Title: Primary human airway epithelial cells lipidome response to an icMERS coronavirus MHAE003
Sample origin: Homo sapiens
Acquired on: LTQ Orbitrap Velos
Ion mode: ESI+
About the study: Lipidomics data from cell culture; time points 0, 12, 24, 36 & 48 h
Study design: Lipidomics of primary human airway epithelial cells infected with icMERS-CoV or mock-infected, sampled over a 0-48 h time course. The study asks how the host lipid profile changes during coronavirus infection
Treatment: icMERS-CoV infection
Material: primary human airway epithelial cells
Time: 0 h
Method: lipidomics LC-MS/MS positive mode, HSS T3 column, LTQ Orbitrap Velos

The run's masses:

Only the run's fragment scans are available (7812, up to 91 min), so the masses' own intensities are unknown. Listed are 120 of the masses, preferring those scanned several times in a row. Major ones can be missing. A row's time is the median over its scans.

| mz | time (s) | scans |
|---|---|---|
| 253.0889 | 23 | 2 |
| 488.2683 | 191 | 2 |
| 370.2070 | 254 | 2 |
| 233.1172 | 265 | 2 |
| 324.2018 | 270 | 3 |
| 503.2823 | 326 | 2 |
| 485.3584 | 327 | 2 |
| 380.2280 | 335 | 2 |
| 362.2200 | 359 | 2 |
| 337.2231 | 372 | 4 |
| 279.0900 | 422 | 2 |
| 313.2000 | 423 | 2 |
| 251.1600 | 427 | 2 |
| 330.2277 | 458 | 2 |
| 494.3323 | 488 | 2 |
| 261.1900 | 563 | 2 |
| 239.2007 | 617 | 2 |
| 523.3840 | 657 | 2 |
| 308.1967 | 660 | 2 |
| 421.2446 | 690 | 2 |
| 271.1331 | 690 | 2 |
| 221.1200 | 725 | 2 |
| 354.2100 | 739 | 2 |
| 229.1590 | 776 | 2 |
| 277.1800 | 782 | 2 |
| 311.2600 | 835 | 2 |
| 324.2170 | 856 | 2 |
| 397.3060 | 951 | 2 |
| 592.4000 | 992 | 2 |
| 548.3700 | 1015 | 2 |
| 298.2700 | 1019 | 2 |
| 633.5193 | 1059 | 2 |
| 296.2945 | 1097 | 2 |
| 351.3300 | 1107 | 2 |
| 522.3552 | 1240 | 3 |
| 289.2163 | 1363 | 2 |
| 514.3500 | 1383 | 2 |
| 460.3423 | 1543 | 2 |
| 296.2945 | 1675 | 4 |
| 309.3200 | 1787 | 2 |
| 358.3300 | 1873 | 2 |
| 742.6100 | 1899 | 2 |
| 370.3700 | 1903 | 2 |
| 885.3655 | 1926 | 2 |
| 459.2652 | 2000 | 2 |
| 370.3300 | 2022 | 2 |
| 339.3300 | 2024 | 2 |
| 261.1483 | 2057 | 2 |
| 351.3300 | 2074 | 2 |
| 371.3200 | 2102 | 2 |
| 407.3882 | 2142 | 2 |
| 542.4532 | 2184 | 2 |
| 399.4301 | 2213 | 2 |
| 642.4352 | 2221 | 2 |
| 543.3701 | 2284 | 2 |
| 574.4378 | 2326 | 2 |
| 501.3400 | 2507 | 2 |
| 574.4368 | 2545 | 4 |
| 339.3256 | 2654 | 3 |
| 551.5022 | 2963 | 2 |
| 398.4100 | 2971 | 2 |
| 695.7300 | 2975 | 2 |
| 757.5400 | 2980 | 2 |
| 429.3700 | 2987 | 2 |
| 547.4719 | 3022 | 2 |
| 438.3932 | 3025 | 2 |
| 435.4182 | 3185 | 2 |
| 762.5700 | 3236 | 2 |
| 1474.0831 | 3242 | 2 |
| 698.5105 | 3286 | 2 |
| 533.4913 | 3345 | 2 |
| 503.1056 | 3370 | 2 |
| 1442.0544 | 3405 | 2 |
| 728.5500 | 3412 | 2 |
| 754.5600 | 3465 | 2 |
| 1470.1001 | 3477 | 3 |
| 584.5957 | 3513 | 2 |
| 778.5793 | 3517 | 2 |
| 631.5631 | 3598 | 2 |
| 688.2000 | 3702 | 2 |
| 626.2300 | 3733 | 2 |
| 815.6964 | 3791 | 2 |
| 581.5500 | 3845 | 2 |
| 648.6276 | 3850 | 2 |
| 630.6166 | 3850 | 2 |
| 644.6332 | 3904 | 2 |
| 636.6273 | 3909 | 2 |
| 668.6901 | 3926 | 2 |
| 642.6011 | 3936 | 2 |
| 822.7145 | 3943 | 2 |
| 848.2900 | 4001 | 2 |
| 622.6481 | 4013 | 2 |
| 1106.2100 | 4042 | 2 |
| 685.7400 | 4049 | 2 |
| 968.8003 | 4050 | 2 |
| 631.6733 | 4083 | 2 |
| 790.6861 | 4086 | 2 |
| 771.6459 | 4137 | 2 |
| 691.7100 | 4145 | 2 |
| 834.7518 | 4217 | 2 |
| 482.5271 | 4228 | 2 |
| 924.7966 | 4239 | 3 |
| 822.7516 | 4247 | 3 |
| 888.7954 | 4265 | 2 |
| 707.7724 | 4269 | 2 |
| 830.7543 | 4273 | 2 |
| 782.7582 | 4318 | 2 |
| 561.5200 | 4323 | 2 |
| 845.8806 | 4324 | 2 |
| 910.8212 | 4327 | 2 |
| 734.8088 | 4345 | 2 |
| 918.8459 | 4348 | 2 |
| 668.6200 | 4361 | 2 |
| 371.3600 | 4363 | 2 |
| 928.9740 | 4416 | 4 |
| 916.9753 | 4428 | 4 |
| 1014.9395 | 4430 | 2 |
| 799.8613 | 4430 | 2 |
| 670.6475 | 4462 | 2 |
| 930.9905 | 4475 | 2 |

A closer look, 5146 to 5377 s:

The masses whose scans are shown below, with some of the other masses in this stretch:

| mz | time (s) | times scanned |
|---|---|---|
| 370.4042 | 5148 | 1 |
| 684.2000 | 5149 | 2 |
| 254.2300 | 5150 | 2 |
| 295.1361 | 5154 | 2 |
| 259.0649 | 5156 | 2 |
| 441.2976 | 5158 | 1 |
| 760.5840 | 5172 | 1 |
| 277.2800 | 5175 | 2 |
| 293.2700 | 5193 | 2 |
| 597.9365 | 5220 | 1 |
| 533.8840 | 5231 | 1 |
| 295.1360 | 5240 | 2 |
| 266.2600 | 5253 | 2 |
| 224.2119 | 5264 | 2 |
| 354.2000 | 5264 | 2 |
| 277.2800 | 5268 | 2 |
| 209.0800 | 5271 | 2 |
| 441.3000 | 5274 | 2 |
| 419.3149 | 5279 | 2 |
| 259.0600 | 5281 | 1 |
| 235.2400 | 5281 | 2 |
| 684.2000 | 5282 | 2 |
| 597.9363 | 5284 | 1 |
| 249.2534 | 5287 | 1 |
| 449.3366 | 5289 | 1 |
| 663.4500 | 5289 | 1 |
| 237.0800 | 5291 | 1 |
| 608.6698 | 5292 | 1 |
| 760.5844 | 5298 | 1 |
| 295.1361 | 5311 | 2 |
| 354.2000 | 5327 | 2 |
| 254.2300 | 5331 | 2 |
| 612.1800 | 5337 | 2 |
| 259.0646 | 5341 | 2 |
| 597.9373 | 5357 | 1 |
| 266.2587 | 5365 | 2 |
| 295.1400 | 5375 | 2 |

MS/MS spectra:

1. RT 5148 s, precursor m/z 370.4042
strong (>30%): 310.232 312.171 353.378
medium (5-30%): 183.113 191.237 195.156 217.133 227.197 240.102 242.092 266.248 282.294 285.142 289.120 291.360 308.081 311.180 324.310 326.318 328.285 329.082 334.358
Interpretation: Ion formula probably C24H52NO+. Much of the strong signal is not assigned to this ion.

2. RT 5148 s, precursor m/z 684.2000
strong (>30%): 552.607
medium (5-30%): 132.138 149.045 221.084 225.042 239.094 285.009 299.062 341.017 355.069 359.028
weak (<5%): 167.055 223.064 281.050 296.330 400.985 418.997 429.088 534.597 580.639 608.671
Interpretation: Reads as siloxane background ion. Confidence 0.95.

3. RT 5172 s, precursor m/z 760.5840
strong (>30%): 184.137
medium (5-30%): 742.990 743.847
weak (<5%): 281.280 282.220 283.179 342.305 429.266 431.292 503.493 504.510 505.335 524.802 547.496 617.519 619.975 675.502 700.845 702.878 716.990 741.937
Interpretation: Composition C42H83NO8P+; not identified further. Confidence 0.94.

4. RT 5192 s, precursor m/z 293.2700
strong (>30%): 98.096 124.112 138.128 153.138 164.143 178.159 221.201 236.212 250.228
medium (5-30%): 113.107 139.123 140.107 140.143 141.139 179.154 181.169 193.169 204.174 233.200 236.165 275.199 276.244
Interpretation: C17H33N4+; most likely C17H32N4 as [M+H]+. No structure assigned. Confidence 0.94.
Peaks:
  98.096: C6H12N+
  113.107: C6H13N2+
  124.112: C8H14N+
  138.128: C9H16N+
  139.123: C8H15N2+
  140.143: C9H18N+
  141.139: C8H17N2+
  153.138: C9H17N2+
  164.143: C11H18N+
  178.159: C12H20N+
  179.154: C11H19N2+
  181.169: C11H21N2+
  193.169: C12H21N2+
  204.174: C14H22N+ (loss of C3H11N3)
  221.201: C14H25N2+ (loss of C3H8N2)
  233.200: C15H25N2+ (loss of C2H8N2)
  236.212: C14H26N3+ (loss of C3H7N)
  250.228: C15H28N3+ (loss of C2H5N)
  276.244: C17H30N3+ (loss of NH3)

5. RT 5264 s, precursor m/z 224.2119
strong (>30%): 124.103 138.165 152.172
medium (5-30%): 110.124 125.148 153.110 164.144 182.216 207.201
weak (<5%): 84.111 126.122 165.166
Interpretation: Composition C13H26N3+; not identified further. This scan alone may not settle the call. Much of the strong signal is not assigned to this ion.

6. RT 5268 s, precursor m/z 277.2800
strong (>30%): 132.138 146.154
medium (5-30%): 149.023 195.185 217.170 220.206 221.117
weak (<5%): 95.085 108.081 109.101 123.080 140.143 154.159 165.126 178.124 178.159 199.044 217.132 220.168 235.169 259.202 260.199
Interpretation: No annotation.

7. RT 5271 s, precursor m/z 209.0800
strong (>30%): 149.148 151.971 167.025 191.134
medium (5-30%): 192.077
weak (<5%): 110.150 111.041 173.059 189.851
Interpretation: Ion formula probably C11H13O4+. Much of the strong signal is not assigned to this ion.

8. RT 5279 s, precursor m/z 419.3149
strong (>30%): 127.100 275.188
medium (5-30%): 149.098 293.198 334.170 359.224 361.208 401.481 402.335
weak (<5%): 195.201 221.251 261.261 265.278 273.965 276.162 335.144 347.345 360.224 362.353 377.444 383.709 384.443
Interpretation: Ion formula probably C26H43O4+. Much of the strong signal is not assigned to this ion.

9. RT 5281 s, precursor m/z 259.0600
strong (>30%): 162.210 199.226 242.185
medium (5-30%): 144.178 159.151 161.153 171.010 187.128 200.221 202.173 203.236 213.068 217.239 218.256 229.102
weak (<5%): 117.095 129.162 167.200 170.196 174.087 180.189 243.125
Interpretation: Composition C14H11O5+; not identified further. This scan alone may not settle the call. Much of the strong signal is not assigned to this ion.

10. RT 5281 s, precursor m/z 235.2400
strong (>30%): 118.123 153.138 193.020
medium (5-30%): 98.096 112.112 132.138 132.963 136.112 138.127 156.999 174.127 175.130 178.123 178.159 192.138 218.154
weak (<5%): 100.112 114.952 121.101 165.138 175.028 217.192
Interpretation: Possibly a dimer of the ion at 118.123.

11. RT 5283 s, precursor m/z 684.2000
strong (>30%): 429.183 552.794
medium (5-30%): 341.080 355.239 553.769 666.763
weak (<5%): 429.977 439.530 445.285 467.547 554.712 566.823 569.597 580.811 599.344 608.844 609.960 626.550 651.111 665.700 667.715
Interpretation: Reads as siloxane background ion. This scan alone may not settle the call. Confidence 0.93.

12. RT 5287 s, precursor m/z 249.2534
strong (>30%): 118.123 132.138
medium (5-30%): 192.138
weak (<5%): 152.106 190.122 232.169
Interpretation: By mass alone: 132.138 C7H18NO+, 118.123 C6H16NO+.

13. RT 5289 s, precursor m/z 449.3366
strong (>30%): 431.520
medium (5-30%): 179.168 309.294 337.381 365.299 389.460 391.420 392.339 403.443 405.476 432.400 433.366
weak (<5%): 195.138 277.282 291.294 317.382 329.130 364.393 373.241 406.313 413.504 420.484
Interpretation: Ion formula probably C26H45N2O4+. This scan alone may not settle the call. Much of the strong signal is not assigned to this ion.

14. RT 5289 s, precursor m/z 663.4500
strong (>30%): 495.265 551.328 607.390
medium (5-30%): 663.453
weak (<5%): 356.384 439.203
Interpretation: Likely Tris(2,4-di-tert-butylphenyl)phosphate, CC(C)(C)c1ccc(OP(=O)(Oc2ccc(C(C)(C)C)cc2C(C)(C)C)Oc2ccc(C(C)(C)C)cc2C(C)(C)C)c(C(C)(C)C)c1 (C42H63O4P, [M+H]+). Confidence 0.80. Likely class: Organic phosphoric acids and derivatives.
Peaks:
  439.203: C26H32O4P+
  495.265: C30H40O4P+
  551.328: C34H48O4P+
  607.390: C38H56O4P+ (loss of C4H8)
  663.453: C42H64O4P+ (precursor)
Ranked candidates for C42H63O4P [M+H]+:
  Tris(2,4-di-tert-butylphenyl)phosphate, CC(C)(C)c1ccc(OP(=O)(Oc2ccc(C(C)(C)C)cc2C(C)(C)C)Oc2ccc(C(C)(C)C)cc2C(C)(C)C)c(C(C)(C)C)c1 0.80
  tris(3,5-ditert-butylphenyl) phosphate, CC(C)(C)c1cc(OP(=O)(Oc2cc(C(C)(C)C)cc(C(C)(C)C)c2)Oc2cc(C(C)(C)C)cc(C(C)(C)C)c2)cc(C(C)(C)C)c1 0.04
  other 0.16

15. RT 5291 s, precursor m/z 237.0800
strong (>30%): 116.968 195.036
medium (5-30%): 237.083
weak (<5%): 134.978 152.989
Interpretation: Reads as inorganic or metal-containing ion. Confidence 0.93.

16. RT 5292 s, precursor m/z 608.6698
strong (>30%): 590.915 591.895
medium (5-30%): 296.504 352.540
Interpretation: Ion formula probably C41H86NO+. This scan alone may not settle the call.

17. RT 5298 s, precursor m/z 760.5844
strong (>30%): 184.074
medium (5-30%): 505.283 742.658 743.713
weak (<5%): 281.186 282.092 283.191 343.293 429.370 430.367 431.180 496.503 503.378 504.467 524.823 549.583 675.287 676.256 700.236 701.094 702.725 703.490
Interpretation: Lipid: PC 34:1 (C42H82NO8P, [M+H]+).
Peaks:
  281.186: C13H30O4P+

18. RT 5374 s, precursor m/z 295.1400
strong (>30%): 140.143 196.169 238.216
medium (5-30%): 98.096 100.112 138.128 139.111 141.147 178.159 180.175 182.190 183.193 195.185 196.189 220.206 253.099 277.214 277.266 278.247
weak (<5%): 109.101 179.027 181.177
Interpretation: By mass alone: 140.143 C9H18N+, 138.128 C9H16N+, 100.112 C6H14N+, 98.096 C6H12N+.

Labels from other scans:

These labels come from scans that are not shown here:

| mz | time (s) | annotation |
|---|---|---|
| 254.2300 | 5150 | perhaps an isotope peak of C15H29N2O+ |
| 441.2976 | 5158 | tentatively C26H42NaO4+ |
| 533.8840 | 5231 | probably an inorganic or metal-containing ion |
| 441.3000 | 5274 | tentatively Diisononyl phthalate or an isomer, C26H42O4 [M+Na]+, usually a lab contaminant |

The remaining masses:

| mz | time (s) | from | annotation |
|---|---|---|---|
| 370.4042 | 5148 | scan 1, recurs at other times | tentatively C24H52NO+ (the spectrum may be mixed) (perhaps background, or a peak's tail) |
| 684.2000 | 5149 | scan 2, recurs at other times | probably a siloxane background ion (perhaps background, or a peak's tail) |
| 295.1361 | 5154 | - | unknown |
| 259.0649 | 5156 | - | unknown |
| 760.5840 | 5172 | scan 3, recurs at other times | C42H83NO8P+ (perhaps background, or a peak's tail) |
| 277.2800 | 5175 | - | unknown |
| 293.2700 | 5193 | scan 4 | probably C17H32N4 [M+H]+ |
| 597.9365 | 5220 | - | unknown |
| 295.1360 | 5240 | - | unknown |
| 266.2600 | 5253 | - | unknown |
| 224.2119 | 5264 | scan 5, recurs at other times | probably C13H26N3+ (the spectrum may be mixed) (perhaps background, or a peak's tail) |
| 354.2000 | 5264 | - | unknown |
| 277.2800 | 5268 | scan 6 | unknown |
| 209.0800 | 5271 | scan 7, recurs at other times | tentatively C11H13O4+ (the spectrum may be mixed) (perhaps background, or a peak's tail) |
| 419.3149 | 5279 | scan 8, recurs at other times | tentatively C26H43O4+ (the spectrum may be mixed) (perhaps background, or a peak's tail) |
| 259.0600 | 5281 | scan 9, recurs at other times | probably C14H11O5+ (the spectrum may be mixed) (perhaps background, or a peak's tail) |
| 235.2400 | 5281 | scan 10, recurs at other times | unknown (perhaps background, or a peak's tail) |
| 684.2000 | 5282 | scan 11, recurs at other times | probably a siloxane background ion (perhaps background, or a peak's tail) |
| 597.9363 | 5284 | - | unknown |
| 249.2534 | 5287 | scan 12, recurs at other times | unknown (perhaps background, or a peak's tail) |
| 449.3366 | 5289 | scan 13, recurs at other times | tentatively C26H45N2O4+ (the spectrum may be mixed) (perhaps background, or a peak's tail) |
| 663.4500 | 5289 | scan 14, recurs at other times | likely Tris(2,4-di-tert-butylphenyl)phosphate, C42H63O4P [M+H]+, usually a lab contaminant (perhaps background, or a peak's tail) |
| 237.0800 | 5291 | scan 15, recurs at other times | probably an inorganic or metal-containing ion (perhaps background, or a peak's tail) |
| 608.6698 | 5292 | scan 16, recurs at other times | tentatively C41H86NO+ (perhaps background, or a peak's tail) |
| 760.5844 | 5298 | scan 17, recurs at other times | PC 34:1, C42H82NO8P [M+H]+ (perhaps background, or a peak's tail) |
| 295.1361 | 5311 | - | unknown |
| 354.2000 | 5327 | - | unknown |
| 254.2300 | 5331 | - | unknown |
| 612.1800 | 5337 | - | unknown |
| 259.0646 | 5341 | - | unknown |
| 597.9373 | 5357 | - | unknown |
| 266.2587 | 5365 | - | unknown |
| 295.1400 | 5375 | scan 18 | unknown |